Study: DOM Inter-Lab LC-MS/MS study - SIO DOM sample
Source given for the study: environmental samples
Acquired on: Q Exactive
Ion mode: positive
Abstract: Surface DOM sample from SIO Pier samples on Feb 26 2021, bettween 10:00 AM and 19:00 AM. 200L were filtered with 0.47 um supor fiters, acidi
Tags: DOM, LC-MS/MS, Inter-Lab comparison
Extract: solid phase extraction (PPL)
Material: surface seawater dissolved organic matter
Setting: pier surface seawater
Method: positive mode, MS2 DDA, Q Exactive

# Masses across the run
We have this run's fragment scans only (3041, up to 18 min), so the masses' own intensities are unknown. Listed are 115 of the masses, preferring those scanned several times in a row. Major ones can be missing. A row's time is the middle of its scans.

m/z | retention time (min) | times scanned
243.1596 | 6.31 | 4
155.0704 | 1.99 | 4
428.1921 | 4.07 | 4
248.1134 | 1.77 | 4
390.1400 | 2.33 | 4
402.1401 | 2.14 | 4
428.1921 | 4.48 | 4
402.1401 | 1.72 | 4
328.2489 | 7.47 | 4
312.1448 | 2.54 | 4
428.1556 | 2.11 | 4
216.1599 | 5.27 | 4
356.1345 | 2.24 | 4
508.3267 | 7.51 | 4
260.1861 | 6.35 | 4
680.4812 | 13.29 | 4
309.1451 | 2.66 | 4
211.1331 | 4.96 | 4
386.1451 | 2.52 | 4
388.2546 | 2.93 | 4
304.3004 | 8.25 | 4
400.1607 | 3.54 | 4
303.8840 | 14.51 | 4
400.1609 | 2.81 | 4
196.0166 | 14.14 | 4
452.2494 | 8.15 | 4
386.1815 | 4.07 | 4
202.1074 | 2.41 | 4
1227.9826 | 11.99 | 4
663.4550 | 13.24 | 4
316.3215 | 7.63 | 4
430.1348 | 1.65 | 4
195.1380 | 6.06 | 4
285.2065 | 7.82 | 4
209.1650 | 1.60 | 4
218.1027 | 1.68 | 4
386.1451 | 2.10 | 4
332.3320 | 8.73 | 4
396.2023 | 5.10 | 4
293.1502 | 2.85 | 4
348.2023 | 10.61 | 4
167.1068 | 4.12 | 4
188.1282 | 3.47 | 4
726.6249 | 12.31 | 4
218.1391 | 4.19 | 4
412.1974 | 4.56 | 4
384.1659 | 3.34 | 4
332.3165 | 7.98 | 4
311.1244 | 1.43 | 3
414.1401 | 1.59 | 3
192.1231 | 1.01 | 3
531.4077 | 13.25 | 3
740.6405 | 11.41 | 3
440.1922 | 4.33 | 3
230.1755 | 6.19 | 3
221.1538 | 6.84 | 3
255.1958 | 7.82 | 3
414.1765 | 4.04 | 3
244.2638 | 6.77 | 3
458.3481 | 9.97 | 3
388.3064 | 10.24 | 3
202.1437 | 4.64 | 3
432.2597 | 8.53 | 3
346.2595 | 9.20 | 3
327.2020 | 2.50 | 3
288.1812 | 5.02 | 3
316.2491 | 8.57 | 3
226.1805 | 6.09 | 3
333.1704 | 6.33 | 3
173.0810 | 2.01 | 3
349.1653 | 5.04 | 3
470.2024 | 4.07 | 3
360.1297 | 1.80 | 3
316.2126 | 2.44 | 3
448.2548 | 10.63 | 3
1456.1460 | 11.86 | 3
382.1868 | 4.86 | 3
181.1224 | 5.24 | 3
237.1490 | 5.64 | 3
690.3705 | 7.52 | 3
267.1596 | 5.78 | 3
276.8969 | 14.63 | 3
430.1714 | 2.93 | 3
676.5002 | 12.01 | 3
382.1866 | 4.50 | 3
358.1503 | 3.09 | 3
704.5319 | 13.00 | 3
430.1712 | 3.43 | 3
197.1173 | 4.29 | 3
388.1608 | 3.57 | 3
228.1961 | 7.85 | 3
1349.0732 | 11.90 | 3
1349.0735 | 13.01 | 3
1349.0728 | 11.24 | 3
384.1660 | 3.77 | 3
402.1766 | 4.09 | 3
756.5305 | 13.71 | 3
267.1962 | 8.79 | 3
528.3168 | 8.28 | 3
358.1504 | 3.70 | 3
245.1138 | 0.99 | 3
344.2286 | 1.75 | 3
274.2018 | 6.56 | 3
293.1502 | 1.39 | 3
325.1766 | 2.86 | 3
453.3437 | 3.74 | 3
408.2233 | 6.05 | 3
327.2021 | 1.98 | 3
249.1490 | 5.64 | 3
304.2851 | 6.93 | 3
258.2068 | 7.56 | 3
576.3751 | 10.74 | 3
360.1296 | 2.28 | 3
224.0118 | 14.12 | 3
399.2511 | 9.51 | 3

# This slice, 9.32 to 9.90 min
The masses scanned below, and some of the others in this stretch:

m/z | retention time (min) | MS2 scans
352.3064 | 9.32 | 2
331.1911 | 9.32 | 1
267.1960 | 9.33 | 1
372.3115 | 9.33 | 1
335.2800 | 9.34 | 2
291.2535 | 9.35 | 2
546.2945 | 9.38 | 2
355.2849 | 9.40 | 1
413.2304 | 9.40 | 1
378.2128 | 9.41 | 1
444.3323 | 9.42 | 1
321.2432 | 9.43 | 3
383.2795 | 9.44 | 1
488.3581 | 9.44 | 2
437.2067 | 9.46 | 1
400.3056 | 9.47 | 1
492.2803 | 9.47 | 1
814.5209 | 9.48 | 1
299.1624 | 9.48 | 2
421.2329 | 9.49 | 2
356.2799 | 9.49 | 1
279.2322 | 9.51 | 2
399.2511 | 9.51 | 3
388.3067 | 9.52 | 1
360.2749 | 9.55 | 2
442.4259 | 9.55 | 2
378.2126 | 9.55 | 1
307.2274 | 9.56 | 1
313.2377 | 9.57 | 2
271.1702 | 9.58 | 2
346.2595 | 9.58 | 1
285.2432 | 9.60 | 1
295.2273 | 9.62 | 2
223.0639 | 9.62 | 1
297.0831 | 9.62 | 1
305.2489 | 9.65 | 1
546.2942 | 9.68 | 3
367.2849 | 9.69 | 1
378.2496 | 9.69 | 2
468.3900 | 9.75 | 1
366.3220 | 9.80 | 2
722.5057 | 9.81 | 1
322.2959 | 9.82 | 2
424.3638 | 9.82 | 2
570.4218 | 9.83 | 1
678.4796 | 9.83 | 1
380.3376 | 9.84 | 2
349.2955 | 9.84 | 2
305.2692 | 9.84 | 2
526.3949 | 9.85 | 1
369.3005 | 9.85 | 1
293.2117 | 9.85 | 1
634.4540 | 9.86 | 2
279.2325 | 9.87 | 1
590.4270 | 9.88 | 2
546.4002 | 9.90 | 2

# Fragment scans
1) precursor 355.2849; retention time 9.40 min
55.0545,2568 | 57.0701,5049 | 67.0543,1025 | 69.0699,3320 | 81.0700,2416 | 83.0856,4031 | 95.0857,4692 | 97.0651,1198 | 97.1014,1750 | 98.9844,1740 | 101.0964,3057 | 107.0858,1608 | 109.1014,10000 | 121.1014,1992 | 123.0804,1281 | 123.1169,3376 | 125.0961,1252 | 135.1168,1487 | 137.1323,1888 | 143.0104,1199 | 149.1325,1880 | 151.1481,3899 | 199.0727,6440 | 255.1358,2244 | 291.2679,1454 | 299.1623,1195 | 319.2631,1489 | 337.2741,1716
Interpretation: Ion C21H39O4+, likely [M+H]+ of C21H38O4; structure open. (p = 0.79).
Assigned peaks:
- 55.0545: C4H7+
- 57.0701: C4H9+
- 67.0543: C5H7+
- 69.0699: C5H9+
- 81.0700: C6H9+
- 83.0856: C6H11+
- 95.0857: C7H11+
- 97.0651: C6H9O+
- 97.1014: C7H13+
- 101.0964: C6H13O+
- 107.0858: C8H11+
- 109.1014: C8H13+
- 123.1169: C9H15+
- 125.0961: C8H13O+
- 135.1168: C10H15+
- 137.1323: C10H17+
- 149.1325: C11H17+
- 151.1481: C11H19+
- 291.2679: C20H35O+ (CH2O2 + H2O lost)
- 319.2631: C21H35O2+ (2 H2O lost)
- 337.2741: C21H37O3+ (H2O lost)
Ranked candidates for C21H38O4 [M+H]+:
- CCC=CC(CC)CC(C)CC1(CC)CC(CC)C(CC(=O)O)OO1 10%
- none of these 90%

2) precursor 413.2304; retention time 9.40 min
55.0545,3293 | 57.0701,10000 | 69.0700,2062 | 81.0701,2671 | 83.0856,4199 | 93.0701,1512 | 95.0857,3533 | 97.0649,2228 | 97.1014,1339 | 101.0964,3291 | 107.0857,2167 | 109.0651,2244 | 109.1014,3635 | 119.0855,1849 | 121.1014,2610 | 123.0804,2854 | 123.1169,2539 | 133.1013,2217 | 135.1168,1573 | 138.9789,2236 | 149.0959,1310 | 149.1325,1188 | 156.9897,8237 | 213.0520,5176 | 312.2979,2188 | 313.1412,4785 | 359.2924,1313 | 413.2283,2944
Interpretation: Ranked ion formulas (unconfirmed): C18H38O8P+ 0.76; C23H34NaO5+ 0.19. If right, neutral C18H37O8P, [M+H]+. Under C18H38O8P+: fragment formulas: 313.1412 C12H26O7P+, 213.0520 C6H14O6P+, 156.9897 C2H6O6P+, 149.1325 C11H17+, 149.0959 C10H13O+, 138.9789 C2H4O5P+, 135.1168 C10H15+, 133.1013 C10H13+, 123.1169 C9H15+, 119.0855 C9H11+, 109.1014 C8H13+, 109.0651 C7H9O+, 107.0857 C8H11+, 101.0964 C6H13O+, 97.1014 C7H13+, 97.0649 C6H9O+, 95.0857 C7H11+, 93.0701 C7H9+, 83.0856 C6H11+, 81.0701 C6H9+, 69.0700 C5H9+, 57.0701 C4H9+, 55.0545 C4H7+. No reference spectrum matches.

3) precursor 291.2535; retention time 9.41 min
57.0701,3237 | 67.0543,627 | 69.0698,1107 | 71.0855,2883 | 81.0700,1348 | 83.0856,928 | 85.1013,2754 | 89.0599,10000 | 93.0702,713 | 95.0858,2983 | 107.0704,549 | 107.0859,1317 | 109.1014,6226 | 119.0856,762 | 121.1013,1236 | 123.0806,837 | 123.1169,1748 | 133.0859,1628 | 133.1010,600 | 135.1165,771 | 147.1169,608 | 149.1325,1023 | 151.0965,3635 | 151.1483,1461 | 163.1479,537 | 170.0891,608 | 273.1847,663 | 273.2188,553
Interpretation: Ion C16H35O4+, likely [M+H]+ of C16H34O4; structure open. (p = 0.98).
Assigned peaks:
- 57.0701: C4H9+
- 67.0543: C5H7+
- 69.0698: C5H9+
- 71.0855: C5H11+
- 81.0700: C6H9+
- 83.0856: C6H11+
- 85.1013: C6H13+
- 93.0702: C7H9+
- 95.0858: C7H11+
- 107.0704: C4H11O3+
- 107.0859: C8H11+
- 109.1014: C8H13+
- 119.0856: C9H11+
- 123.1169: C9H15+
- 133.1010: C10H13+
- 135.1165: C10H15+
- 147.1169: C11H15+
- 149.1325: C11H17+
- 151.0965: C6H15O4+
- 151.1483: C11H19+
Ranked candidates for C16H34O4 [M+H]+:
- 2-[2-(2-decoxyethoxy)ethoxy]ethanol, CCCCCCCCCCOCCOCCOCCO 26%
- 2-[2-(2-decan-2-yloxyethoxy)ethoxy]ethanol, CCCCCCCCC(C)OCCOCCOCCO 4%
- none of these 70%

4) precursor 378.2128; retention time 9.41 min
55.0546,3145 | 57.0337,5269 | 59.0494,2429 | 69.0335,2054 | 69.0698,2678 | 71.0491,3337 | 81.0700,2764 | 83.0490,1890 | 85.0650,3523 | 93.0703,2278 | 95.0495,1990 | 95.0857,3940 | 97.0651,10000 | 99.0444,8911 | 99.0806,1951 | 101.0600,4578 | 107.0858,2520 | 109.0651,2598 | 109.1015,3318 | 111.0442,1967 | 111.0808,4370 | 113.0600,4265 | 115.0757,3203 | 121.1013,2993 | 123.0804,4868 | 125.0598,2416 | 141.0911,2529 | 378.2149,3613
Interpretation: Ion formula probably C17H32NO8+. (p = 0.84).
Assigned peaks:
- 55.0546: C4H7+
- 57.0337: C3H5O+
- 59.0494: C3H7O+
- 69.0335: C4H5O+
- 69.0698: C5H9+
- 71.0491: C4H7O+
- 81.0700: C6H9+
- 83.0490: C5H7O+
- 85.0650: C5H9O+
- 93.0703: C7H9+
- 95.0495: C6H7O+
- 95.0857: C7H11+
- 97.0651: C6H9O+
- 99.0444: C5H7O2+
- 99.0806: C6H11O+
- 101.0600: C5H9O2+
- 107.0858: C8H11+
- 109.0651: C7H9O+
- 109.1015: C8H13+
- 111.0442: C6H7O2+
- 111.0808: C7H11O+
- 113.0600: C6H9O2+
- 115.0757: C6H11O2+
- 125.0598: C7H9O2+
- 141.0911: C8H13O2+
- 378.2149: C17H32NO8+ precursor

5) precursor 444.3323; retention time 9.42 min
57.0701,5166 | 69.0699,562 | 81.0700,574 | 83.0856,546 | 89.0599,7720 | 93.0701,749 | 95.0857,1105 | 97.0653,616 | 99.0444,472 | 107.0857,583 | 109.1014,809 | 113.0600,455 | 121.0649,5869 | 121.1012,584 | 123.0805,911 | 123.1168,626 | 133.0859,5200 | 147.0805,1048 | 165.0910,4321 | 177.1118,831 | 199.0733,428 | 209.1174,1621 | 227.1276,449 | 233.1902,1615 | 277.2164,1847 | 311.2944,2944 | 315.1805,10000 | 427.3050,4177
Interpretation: Likely CC(C)(C)CC(C)(C)c1ccc(OCCOCCOCCOCCOCCO)cc1 (C24H42O6, [M+NH4]+). (p = 0.75). Likely class: Benzene and substituted derivatives.
Assigned peaks:
- 57.0701: C4H9+
- 69.0699: C5H9+
- 81.0700: C6H9+
- 83.0856: C6H11+
- 93.0701: C7H9+
- 95.0857: C7H11+
- 97.0653: C6H9O+
- 99.0444: C5H7O2+
- 107.0857: C8H11+
- 109.1014: C8H13+
- 113.0600: C6H9O2+
- 121.0649: C8H9O+
- 123.1168: C9H15+
- 147.0805: C10H11O+
- 165.0910: C10H13O2+
- 209.1174: C12H17O3+
- 227.1276: C12H19O4+
- 233.1902: C16H25O+
- 311.2944: C20H39O2+
- 315.1805: C16H27O6+
- 427.3050: C24H43O6+ (NH3 lost)
Ranked candidates for C24H42O6 [M+NH4]+:
- CC(C)(C)CC(C)(C)c1ccc(OCCOCCOCCOCCOCCO)cc1 75%
- none of these 25%

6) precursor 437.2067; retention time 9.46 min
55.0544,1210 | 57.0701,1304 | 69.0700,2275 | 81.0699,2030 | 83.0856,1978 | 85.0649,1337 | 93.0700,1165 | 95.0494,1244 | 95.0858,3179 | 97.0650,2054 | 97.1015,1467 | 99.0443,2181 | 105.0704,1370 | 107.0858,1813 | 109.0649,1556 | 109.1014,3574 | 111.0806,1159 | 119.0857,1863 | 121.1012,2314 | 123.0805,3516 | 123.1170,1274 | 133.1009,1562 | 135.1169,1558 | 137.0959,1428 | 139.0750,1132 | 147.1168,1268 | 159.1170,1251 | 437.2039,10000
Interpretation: By mass alone: 159.1170 C12H15+, 147.1168 C11H15+, 137.0959 C9H13O+, 135.1169 C10H15+, 133.1009 C10H13+, 123.1170 C9H15+, 119.0857 C9H11+, 111.0806 C7H11O+, 109.1014 C8H13+, 109.0649 C7H9O+, 107.0858 C8H11+, 105.0704 C8H9+, 99.0443 C5H7O2+, 97.1015 C7H13+, 97.0650 C6H9O+, 95.0858 C7H11+, 95.0494 C6H7O+, 93.0700 C7H9+, 85.0649 C5H9O+, 83.0856 C6H11+, 81.0699 C6H9+, 69.0700 C5H9+, 57.0701 C4H9+, 55.0544 C4H7+. No formula scored well. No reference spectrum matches.

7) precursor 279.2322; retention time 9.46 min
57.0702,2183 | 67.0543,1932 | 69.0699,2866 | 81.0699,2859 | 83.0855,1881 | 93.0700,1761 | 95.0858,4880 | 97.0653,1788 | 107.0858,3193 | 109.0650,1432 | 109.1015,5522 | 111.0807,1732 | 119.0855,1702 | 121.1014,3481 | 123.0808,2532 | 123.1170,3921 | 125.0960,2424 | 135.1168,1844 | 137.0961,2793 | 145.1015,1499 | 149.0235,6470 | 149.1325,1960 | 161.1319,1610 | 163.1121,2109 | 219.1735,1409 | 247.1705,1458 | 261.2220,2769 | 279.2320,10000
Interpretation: Ion formula C18H31O2+; adduct and structure open. (p = 1.00).
Assigned peaks:
- 57.0702: C4H9+
- 67.0543: C5H7+
- 69.0699: C5H9+
- 81.0699: C6H9+
- 83.0855: C6H11+
- 93.0700: C7H9+
- 95.0858: C7H11+
- 97.0653: C6H9O+
- 107.0858: C8H11+
- 109.0650: C7H9O+
- 109.1015: C8H13+
- 111.0807: C7H11O+
- 119.0855: C9H11+
- 123.1170: C9H15+
- 125.0960: C8H13O+
- 135.1168: C10H15+
- 137.0961: C9H13O+
- 145.1015: C11H13+
- 149.1325: C11H17+
- 161.1319: C12H17+
- 163.1121: C11H15O+
- 219.1735: C15H23O+ (C3H8O lost)
- 261.2220: C18H29O+ (H2O lost)
- 279.2320: C18H31O2+ precursor

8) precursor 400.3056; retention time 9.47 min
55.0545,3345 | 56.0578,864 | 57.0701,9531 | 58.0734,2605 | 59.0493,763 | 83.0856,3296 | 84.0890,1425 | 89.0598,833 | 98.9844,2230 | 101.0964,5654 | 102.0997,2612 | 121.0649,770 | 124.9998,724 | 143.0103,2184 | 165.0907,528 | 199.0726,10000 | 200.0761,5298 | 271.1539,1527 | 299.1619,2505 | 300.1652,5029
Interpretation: Ion C22H42NO5+, likely [M+NH4]+ of C22H38O5; structure open. Some main peaks are unassigned, so the spectrum may be mixed.

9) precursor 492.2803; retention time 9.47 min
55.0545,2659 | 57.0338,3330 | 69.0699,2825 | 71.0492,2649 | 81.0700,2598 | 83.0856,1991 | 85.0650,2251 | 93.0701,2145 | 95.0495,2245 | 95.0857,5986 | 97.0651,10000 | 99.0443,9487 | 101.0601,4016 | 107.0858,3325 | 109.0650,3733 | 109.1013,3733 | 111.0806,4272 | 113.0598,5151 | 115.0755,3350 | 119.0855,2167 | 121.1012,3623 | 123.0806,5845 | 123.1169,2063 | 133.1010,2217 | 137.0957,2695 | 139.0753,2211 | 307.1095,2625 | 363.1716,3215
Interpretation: Ranked ion formulas (unconfirmed): C23H42NO10+ 0.54. If right, neutral C23H38O10, [M+NH4]+. Under C23H42NO10+: fragments: 139.0753 C8H11O2+, 137.0957 C9H13O+, 133.1010 C10H13+, 123.1169 C9H15+, 119.0855 C9H11+, 115.0755 C6H11O2+, 113.0598 C6H9O2+, 111.0806 C7H11O+, 109.1013 C8H13+, 109.0650 C7H9O+, 107.0858 C8H11+, 101.0601 C5H9O2+, 99.0443 C5H7O2+, 97.0651 C6H9O+, 95.0857 C7H11+, 95.0495 C6H7O+, 93.0701 C7H9+, 85.0650 C5H9O+, 83.0856 C6H11+, 81.0700 C6H9+, 71.0492 C4H7O+, 69.0699 C5H9+, 57.0338 C3H5O+, 55.0545 C4H7+. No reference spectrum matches. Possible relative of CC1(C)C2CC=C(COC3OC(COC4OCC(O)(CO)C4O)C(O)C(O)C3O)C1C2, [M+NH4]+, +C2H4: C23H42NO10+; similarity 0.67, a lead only.

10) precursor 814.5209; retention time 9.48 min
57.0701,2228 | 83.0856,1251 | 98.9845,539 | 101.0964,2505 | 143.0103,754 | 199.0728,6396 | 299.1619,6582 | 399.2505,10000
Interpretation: [2M+NH4]+ of C18H39O7P; a weak lead is Tri(butoxyethyl)phosphate, CCCCOCCOP(=O)(OCCOCCCC)OCCOCCCC or something close to it. Another ion of the same compound would help confirm this. (p = 0.57).
Assigned peaks:
- 57.0701: C4H9+
- 83.0856: C6H11+
- 98.9845: H4O4P+
- 101.0964: C6H13O+
- 143.0103: C2H8O5P+
- 199.0728: C6H16O5P+
- 299.1619: C12H28O6P+
- 399.2505: C18H40O7P+

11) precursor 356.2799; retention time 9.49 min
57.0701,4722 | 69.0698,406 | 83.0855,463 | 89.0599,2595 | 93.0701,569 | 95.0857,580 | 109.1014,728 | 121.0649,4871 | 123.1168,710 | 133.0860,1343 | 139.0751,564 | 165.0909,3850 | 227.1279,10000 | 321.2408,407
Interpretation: Likely CC(C)(C)CC(C)(C)c1ccc(OCCOCCOCCO)cc1 (C20H34O4, [M+NH4]+). (p = 0.71).
Assigned peaks:
- 57.0701: C4H9+
- 69.0698: C5H9+
- 83.0855: C6H11+
- 93.0701: C7H9+
- 95.0857: C7H11+
- 109.1014: C8H13+
- 121.0649: C8H9O+
- 123.1168: C9H15+
- 139.0751: C8H11O2+
- 165.0909: C10H13O2+
- 227.1279: C12H19O4+
Ranked candidates for C20H34O4 [M+NH4]+:
- CC(C)(C)CC(C)(C)c1ccc(OCCOCCOCCO)cc1 71%
- none of these 29%

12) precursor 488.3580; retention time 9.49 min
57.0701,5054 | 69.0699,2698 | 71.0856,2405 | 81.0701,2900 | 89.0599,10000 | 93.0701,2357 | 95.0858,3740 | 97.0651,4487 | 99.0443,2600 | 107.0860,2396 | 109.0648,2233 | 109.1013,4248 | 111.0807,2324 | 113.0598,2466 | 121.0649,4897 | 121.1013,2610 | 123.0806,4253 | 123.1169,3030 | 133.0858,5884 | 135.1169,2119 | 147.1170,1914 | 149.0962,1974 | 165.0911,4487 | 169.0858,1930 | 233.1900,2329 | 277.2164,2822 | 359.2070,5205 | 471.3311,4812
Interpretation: Ion formula probably C26H50NO7+. (p = 0.72).
Assigned peaks:
- 57.0701: C4H9+
- 69.0699: C5H9+
- 71.0856: C5H11+
- 81.0701: C6H9+
- 93.0701: C7H9+
- 95.0858: C7H11+
- 97.0651: C6H9O+
- 99.0443: C5H7O2+
- 107.0860: C8H11+
- 109.0648: C7H9O+
- 109.1013: C8H13+
- 111.0807: C7H11O+
- 113.0598: C6H9O2+
- 121.0649: C8H9O+
- 123.1169: C9H15+
- 135.1169: C10H15+
- 147.1170: C11H15+
- 149.0962: C10H13O+
- 165.0911: C10H13O2+
- 169.0858: C9H13O3+
- 233.1900: C16H25O+
- 359.2070: C18H31O7+
- 471.3311: C26H47O7+ (NH3 lost)
Ranked candidates for C26H46O7 [M+NH4]+:
- CC(C)(C)CC(C)(C)c1ccc(OCCOCCOCCOCCOCCOCCO)cc1 36%
- none of these 64%

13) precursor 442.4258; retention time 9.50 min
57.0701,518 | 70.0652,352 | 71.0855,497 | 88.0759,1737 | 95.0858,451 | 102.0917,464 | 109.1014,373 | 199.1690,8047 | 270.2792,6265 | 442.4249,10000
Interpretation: Ion formula probably C27H56NO3+. (p = 0.79).
Assigned peaks:
- 57.0701: C4H9+
- 70.0652: C4H8N+
- 71.0855: C5H11+
- 88.0759: C4H10NO+
- 95.0858: C7H11+
- 102.0917: C5H12NO+
- 109.1014: C8H13+
- 199.1690: C12H23O2+
- 270.2792: C17H36NO+
- 442.4249: C27H56NO3+ precursor

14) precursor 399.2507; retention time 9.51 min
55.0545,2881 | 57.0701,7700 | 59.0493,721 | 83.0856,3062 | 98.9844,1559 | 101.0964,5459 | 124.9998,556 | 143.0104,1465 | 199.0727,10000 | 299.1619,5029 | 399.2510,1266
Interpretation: Elutes with scan 10, and together they fit one molecule, C18H39O7P, as [2M+NH4]+ there and [M+H]+ here. C18H39O7P, seen as [M+H]+; assigned to Tri(butoxyethyl)phosphate, CCCCOCCOP(=O)(OCCOCCCC)OCCOCCCC. (p = 0.97). Likely class: Organic phosphoric acids and derivatives.
Assigned peaks:
- 55.0545: C4H7+
- 57.0701: C4H9+
- 59.0493: C3H7O+
- 83.0856: C6H11+
- 98.9844: H4O4P+
- 101.0964: C6H13O+
- 124.9998: C2H6O4P+
- 143.0104: C2H8O5P+
- 199.0727: C6H16O5P+
- 299.1619: C12H28O6P+
- 399.2510: C18H40O7P+ precursor
Ranked candidates for C18H39O7P [M+H]+:
- Tri(butoxyethyl)phosphate, CCCCOCCOP(=O)(OCCOCCCC)OCCOCCCC 97%
- none of these 3%

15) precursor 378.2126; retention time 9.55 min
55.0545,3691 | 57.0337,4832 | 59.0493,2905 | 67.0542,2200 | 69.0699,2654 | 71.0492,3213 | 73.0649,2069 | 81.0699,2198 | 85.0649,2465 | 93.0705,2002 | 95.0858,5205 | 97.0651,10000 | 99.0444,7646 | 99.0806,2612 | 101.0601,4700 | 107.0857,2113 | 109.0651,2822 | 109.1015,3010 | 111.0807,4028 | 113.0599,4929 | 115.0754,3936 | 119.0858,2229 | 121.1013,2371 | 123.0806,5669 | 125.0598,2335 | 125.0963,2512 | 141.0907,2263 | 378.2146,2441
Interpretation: Ion formula probably C17H32NO8+. (p = 0.72).
Assigned peaks:
- 55.0545: C4H7+
- 57.0337: C3H5O+
- 59.0493: C3H7O+
- 67.0542: C5H7+
- 69.0699: C5H9+
- 71.0492: C4H7O+
- 73.0649: C4H9O+
- 81.0699: C6H9+
- 85.0649: C5H9O+
- 93.0705: C7H9+
- 95.0858: C7H11+
- 97.0651: C6H9O+
- 99.0444: C5H7O2+
- 99.0806: C6H11O+
- 101.0601: C5H9O2+
- 107.0857: C8H11+
- 109.0651: C7H9O+
- 109.1015: C8H13+
- 111.0807: C7H11O+
- 113.0599: C6H9O2+
- 115.0754: C6H11O2+
- 119.0858: C9H11+
- 125.0598: C7H9O2+
- 125.0963: C8H13O+
- 141.0907: C8H13O2+
- 378.2146: C17H32NO8+ precursor

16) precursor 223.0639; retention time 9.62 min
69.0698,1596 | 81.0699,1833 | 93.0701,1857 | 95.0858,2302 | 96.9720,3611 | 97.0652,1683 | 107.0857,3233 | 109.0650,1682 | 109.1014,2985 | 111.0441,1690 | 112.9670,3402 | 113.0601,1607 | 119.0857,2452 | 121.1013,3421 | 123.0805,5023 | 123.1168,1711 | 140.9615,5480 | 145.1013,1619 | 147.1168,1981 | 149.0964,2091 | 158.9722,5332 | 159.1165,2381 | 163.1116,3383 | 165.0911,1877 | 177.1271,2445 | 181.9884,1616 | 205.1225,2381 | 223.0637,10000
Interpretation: By mass alone: 119.0857 C9H11+, 113.0601 C6H9O2+, 109.0650 C7H9O+, 107.0857 C8H11+, 97.0652 C6H9O+, 95.0858 C7H11+, 93.0701 C7H9+, 81.0699 C6H9+, 69.0698 C5H9+. No formula scored well. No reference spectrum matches.

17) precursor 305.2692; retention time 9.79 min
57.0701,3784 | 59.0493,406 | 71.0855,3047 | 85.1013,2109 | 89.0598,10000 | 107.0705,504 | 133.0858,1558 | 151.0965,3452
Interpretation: [M+H]+ of C17H36O4; probably 2-[2-(2-undecoxyethoxy)ethoxy]ethanol, CCCCCCCCCCCOCCOCCOCCO or a near isomer. (p = 0.71).
Assigned peaks:
- 57.0701: C4H9+
- 59.0493: C3H7O+
- 71.0855: C5H11+
- 85.1013: C6H13+
- 107.0705: C4H11O3+
- 151.0965: C6H15O4+

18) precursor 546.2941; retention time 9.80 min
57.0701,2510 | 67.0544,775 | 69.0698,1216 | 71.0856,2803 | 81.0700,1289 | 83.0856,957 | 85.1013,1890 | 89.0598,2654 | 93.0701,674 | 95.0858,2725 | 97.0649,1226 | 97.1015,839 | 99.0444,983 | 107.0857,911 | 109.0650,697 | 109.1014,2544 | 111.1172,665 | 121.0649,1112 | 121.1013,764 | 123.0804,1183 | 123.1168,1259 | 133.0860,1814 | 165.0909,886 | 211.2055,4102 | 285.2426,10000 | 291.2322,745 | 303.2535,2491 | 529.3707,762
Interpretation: Ion C23H48NO11S+, likely [M+NH4]+ of C23H44O11S; structure open. (p = 0.81).
Assigned peaks:
- 57.0701: C4H9+
- 67.0544: C5H7+
- 69.0698: C5H9+
- 71.0856: C5H11+
- 81.0700: C6H9+
- 83.0856: C6H11+
- 85.1013: C6H13+
- 89.0598: C4H9O2+
- 93.0701: C7H9+
- 95.0858: C7H11+
- 97.0649: C6H9O+
- 97.1015: C7H13+
- 99.0444: C5H7O2+
- 107.0857: C8H11+
- 109.0650: C7H9O+
- 109.1014: C8H13+
- 111.1172: C8H15+
- 121.0649: C8H9O+
- 123.1168: C9H15+
- 133.0860: C6H13O3+
- 165.0909: C10H13O2+
- 211.2055: C14H27O+
- 285.2426: C17H33O3+
- 291.2322: C19H31O2+
- 303.2535: C17H35O4+

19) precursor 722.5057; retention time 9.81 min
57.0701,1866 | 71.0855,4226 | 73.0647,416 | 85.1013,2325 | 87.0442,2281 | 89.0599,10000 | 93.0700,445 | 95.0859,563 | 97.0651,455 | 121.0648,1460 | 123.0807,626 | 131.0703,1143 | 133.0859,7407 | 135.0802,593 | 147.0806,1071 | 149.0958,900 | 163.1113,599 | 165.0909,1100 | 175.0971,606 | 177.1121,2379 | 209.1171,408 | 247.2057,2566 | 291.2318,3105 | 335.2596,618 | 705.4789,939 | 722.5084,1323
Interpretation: [M+NH4]+ of C37H68O12; a weak lead is CCCCCCCCCc1ccc(OCCOCCOCCOCCOCCOCCOCCOCCOCCOCCOCCO)cc1 or something close to it. (p = 0.52). Likely class: Phenol ethers.
Assigned peaks:
- 57.0701: C4H9+
- 71.0855: C5H11+
- 73.0647: C4H9O+
- 85.1013: C6H13+
- 87.0442: C4H7O2+
- 89.0599: C4H9O2+
- 93.0700: C7H9+
- 95.0859: C7H11+
- 97.0651: C6H9O+
- 121.0648: C8H9O+
- 131.0703: C6H11O3+
- 133.0859: C6H13O3+
- 135.0802: C9H11O+
- 147.0806: C10H11O+
- 149.0958: C10H13O+
- 163.1113: C11H15O+
- 165.0909: C10H13O2+
- 175.0971: C8H15O4+
- 177.1121: C8H17O4+
- 209.1171: C12H17O3+
- 247.2057: C17H27O+
- 291.2318: C19H31O2+
- 705.4789: C37H69O12+ (NH3 lost)
- 722.5084: C37H72NO12+ precursor
Ranked candidates for C37H68O12 [M+NH4]+:
- CCCCCCCCCc1ccc(OCCOCCOCCOCCOCCOCCOCCOCCOCCOCCOCCO)cc1 37%
- CCCCCCC(C)(C)c1ccc(OCCOCCOCCOCCOCCOCCOCCOCCOCCOCCOCCO)cc1 11%
- CCC(C)CCC(CC)c1ccc(OCCOCCOCCOCCOCCOCCOCCOCCOCCOCCOCCO)cc1 6%
- none of these 46%

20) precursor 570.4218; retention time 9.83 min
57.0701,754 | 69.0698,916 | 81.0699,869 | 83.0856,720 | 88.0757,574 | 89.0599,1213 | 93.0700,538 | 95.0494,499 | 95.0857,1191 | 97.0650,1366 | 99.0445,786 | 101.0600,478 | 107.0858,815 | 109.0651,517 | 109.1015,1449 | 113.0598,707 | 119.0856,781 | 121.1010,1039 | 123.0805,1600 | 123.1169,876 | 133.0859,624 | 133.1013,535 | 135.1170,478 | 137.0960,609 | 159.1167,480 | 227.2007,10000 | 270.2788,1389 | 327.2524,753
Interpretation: [M+NH4]+ of C28H56O10; probably CCCCCCCCCCCC(=O)OCCOCCOCCOCCOCCOCCOCCOCCO or a near isomer. (p = 0.71).
Assigned peaks:
- 57.0701: C4H9+
- 69.0698: C5H9+
- 81.0699: C6H9+
- 83.0856: C6H11+
- 89.0599: C4H9O2+
- 93.0700: C7H9+
- 95.0494: C6H7O+
- 95.0857: C7H11+
- 97.0650: C6H9O+
- 99.0445: C5H7O2+
- 101.0600: C5H9O2+
- 107.0858: C8H11+
- 109.0651: C7H9O+
- 109.1015: C8H13+
- 113.0598: C6H9O2+
- 119.0856: C9H11+
- 123.1169: C9H15+
- 133.0859: C6H13O3+
- 133.1013: C10H13+
- 135.1170: C10H15+
- 137.0960: C9H13O+
- 159.1167: C12H15+
- 227.2007: C14H27O2+
- 270.2788: C17H36NO+

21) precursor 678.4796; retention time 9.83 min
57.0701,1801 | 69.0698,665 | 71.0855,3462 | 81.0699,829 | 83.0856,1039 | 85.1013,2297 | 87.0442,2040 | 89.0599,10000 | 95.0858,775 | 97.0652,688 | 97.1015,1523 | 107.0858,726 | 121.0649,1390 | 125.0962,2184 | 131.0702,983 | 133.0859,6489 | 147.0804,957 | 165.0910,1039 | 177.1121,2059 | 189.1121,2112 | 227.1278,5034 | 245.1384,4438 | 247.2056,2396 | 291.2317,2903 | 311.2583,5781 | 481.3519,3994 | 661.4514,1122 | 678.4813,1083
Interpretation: [M+NH4]+ of C35H64O11; a weak lead is CCCCCCCCCc1ccc(OCCOCCOCCOCCOCCOCCOCCOCCOCCOCCO)cc1 or something close to it. This scan alone may not settle the call. (p = 0.50).
Assigned peaks:
- 57.0701: C4H9+
- 69.0698: C5H9+
- 71.0855: C5H11+
- 81.0699: C6H9+
- 83.0856: C6H11+
- 85.1013: C6H13+
- 87.0442: C4H7O2+
- 89.0599: C4H9O2+
- 95.0858: C7H11+
- 97.0652: C6H9O+
- 97.1015: C7H13+
- 107.0858: C8H11+
- 121.0649: C8H9O+
- 125.0962: C8H13O+
- 131.0702: C6H11O3+
- 133.0859: C6H13O3+
- 147.0804: C10H11O+
- 165.0910: C10H13O2+
- 177.1121: C8H17O4+
- 189.1121: C9H17O4+
- 227.1278: C12H19O4+
- 245.1384: C12H21O5+
- 247.2056: C17H27O+
- 291.2317: C19H31O2+
- 311.2583: C19H35O3+
- 661.4514: C35H65O11+ (NH3 lost)
- 678.4813: C35H68NO11+ precursor
Ranked candidates for C35H64O11 [M+NH4]+:
- CCCCCCCCCc1ccc(OCCOCCOCCOCCOCCOCCOCCOCCOCCOCCO)cc1 14%
- CCCCCCC(C)(C)c1ccc(OCCOCCOCCOCCOCCOCCOCCOCCOCCOCCO)cc1 11%
- CC(C)CC(C)CC(C)c1ccc(OCCOCCOCCOCCOCCOCCOCCOCCOCCOCCO)cc1 5%
- none of these 70%

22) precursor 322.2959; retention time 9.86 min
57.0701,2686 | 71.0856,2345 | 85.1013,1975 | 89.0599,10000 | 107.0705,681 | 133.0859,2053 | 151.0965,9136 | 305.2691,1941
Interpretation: Elutes with scan 17, and the two masses fit one molecule, C17H36O4, as [M+H]+ there and [M+NH4]+ here. [M+NH4]+ of C17H36O4; probably 2-[2-(2-undecoxyethoxy)ethoxy]ethanol, CCCCCCCCCCCOCCOCCOCCO or a near isomer. (p = 0.72).
Assigned peaks:
- 57.0701: C4H9+
- 71.0856: C5H11+
- 85.1013: C6H13+
- 107.0705: C4H11O3+
- 151.0965: C6H15O4+
- 305.2691: C17H37O4+ (NH3 lost)

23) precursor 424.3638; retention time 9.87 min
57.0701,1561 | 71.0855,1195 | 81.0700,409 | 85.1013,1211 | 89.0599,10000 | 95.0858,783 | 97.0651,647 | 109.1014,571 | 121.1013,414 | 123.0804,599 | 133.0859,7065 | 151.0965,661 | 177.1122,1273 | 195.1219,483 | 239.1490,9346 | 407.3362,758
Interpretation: [M+NH4]+ of C22H46O6; a weak lead is Laureth-5, CCCCCCCCCCCCOCCOCCOCCOCCOCCO or something close to it. (p = 0.68).
Assigned peaks:
- 57.0701: C4H9+
- 71.0855: C5H11+
- 81.0700: C6H9+
- 85.1013: C6H13+
- 95.0858: C7H11+
- 97.0651: C6H9O+
- 109.1014: C8H13+
- 151.0965: C6H15O4+
- 195.1219: C8H19O5+
- 239.1490: C10H23O6+
- 407.3362: C22H47O6+ (NH3 lost)

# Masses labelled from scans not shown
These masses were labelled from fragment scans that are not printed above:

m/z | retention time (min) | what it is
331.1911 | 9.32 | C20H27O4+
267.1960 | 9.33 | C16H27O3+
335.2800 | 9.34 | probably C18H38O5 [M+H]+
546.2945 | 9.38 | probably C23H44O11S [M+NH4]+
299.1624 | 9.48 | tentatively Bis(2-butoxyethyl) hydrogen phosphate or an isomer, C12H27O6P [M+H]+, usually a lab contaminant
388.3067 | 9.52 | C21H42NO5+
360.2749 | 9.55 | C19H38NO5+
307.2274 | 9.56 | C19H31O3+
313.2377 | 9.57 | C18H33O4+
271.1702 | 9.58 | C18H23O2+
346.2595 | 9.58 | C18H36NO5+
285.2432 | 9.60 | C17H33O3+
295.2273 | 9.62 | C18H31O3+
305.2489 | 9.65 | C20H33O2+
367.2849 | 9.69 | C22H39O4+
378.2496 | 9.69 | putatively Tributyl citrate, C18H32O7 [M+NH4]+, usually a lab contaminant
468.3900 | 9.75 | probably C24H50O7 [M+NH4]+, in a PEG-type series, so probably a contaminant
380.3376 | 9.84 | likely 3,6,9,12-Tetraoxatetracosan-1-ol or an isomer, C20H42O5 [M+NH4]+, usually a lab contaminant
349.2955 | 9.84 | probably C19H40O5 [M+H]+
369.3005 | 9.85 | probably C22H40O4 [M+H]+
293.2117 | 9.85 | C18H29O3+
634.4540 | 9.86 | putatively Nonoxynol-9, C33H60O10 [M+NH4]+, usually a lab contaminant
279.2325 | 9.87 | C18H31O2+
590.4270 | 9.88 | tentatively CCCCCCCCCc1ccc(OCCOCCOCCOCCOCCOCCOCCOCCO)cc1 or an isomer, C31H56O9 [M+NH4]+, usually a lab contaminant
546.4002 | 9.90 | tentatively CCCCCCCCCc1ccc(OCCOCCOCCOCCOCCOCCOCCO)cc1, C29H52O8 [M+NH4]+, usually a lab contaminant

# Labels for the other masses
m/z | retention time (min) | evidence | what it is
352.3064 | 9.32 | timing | probably [M+NH4]+ of the molecule that gives 335.2800 (C18H38O5)
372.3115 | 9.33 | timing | probably [M+NH4]+ of the molecule that gives 355.2849 (C21H38O4)
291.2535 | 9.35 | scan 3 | probably C16H34O4 [M+H]+
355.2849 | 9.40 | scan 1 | probably C21H38O4 [M+H]+
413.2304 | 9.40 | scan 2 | no label
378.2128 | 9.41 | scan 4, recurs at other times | tentatively C17H32NO8+ (perhaps background, or a peak's tail)
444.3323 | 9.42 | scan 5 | likely CC(C)(C)CC(C)(C)c1ccc(OCCOCCOCCOCCOCCO)cc1, C24H42O6 [M+NH4]+, usually a lab contaminant
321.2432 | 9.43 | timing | probably [M+H-H2O]+ of the molecule that gives 356.2799 (likely CC(C)(C)CC(C)(C)c1ccc(OCCOCCOCCO)cc1), usually a lab contaminant
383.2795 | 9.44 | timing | probably [M+H]+ of the molecule that gives 400.3056 (C22H38O5)
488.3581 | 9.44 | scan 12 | tentatively C26H50NO7+
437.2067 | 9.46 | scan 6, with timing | probably [M+K]+ of the molecule that gives 399.2511 (Tri(butoxyethyl)phosphate), usually a lab contaminant
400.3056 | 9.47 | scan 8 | probably C22H38O5 [M+NH4]+ (the spectrum may be mixed)
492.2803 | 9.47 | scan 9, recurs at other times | no label (perhaps background, or a peak's tail)
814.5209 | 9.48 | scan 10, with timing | probably [2M+NH4]+ of the molecule that gives 399.2511 (Tri(butoxyethyl)phosphate), usually a lab contaminant
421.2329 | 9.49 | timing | probably [M+Na]+ of the molecule that gives 399.2511 (Tri(butoxyethyl)phosphate), usually a lab contaminant
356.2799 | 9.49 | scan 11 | likely CC(C)(C)CC(C)(C)c1ccc(OCCOCCOCCO)cc1, C20H34O4 [M+NH4]+, usually a lab contaminant
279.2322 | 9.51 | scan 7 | C18H31O2+
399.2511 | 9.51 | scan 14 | Tri(butoxyethyl)phosphate, C18H39O7P [M+H]+, usually a lab contaminant
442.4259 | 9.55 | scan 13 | tentatively C27H56NO3+
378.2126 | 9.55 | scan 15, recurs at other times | tentatively C17H32NO8+ (perhaps background, or a peak's tail)
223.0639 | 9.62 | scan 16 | no label
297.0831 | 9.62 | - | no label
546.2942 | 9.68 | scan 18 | probably C23H44O11S [M+NH4]+
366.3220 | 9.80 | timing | probably [M+NH4]+ of the molecule that gives 349.2955 (C19H40O5)
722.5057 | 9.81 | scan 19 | tentatively CCCCCCCCCc1ccc(OCCOCCOCCOCCOCCOCCOCCOCCOCCOCCOCCO)cc1 or an isomer, C37H68O12 [M+NH4]+, usually a lab contaminant
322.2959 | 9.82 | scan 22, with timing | probably [M+NH4]+ of the molecule that gives 305.2692 (likely 2-[2-(2-undecoxyethoxy)ethoxy]ethanol or an isomer), usually a lab contaminant
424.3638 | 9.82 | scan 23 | tentatively Laureth-5 or an isomer, C22H46O6 [M+NH4]+, usually a lab contaminant
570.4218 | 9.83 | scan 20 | likely CCCCCCCCCCCC(=O)OCCOCCOCCOCCOCCOCCOCCOCCO or an isomer, C28H56O10 [M+NH4]+, usually a lab contaminant
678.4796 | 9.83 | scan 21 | tentatively CCCCCCCCCc1ccc(OCCOCCOCCOCCOCCOCCOCCOCCOCCOCCO)cc1 or an isomer, C35H64O11 [M+NH4]+, usually a lab contaminant
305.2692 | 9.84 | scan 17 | likely 2-[2-(2-undecoxyethoxy)ethoxy]ethanol or an isomer, C17H36O4 [M+H]+, usually a lab contaminant
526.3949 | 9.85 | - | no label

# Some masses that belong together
- At 9.34 min, 2 masses probably come from one molecule, C18H38O5: 335.2800 [M+H]+ and 352.3064 [M+NH4]+.
- At 9.40 min, 2 masses probably come from one molecule, C21H38O4: 355.2849 [M+H]+ and 372.3115 [M+NH4]+.
- At 9.47 min, 2 masses probably come from one molecule, C22H38O5: 400.3056 [M+NH4]+ and 383.2795 [M+H]+.
- At 9.49 min, 2 masses probably come from one molecule, likely CC(C)(C)CC(C)(C)c1ccc(OCCOCCOCCO)cc1 (C20H34O4), usually a lab contaminant: 356.2799 [M+NH4]+ and 321.2432 [M+H-H2O]+.
- At 9.51 min, 4 masses probably come from one molecule, Tri(butoxyethyl)phosphate (C18H39O7P), usually a lab contaminant: 399.2511 [M+H]+, 421.2329 [M+Na]+, 437.2067 [M+K]+ and 814.5209 [2M+NH4]+.
- At 9.84 min, 2 masses probably come from one molecule, C19H40O5: 349.2955 [M+H]+ and 366.3220 [M+NH4]+.
- At 9.84 min, 2 masses probably come from one molecule, likely 2-[2-(2-undecoxyethoxy)ethoxy]ethanol or an isomer (C17H36O4), usually a lab contaminant: 305.2692 [M+H]+ and 322.2959 [M+NH4]+.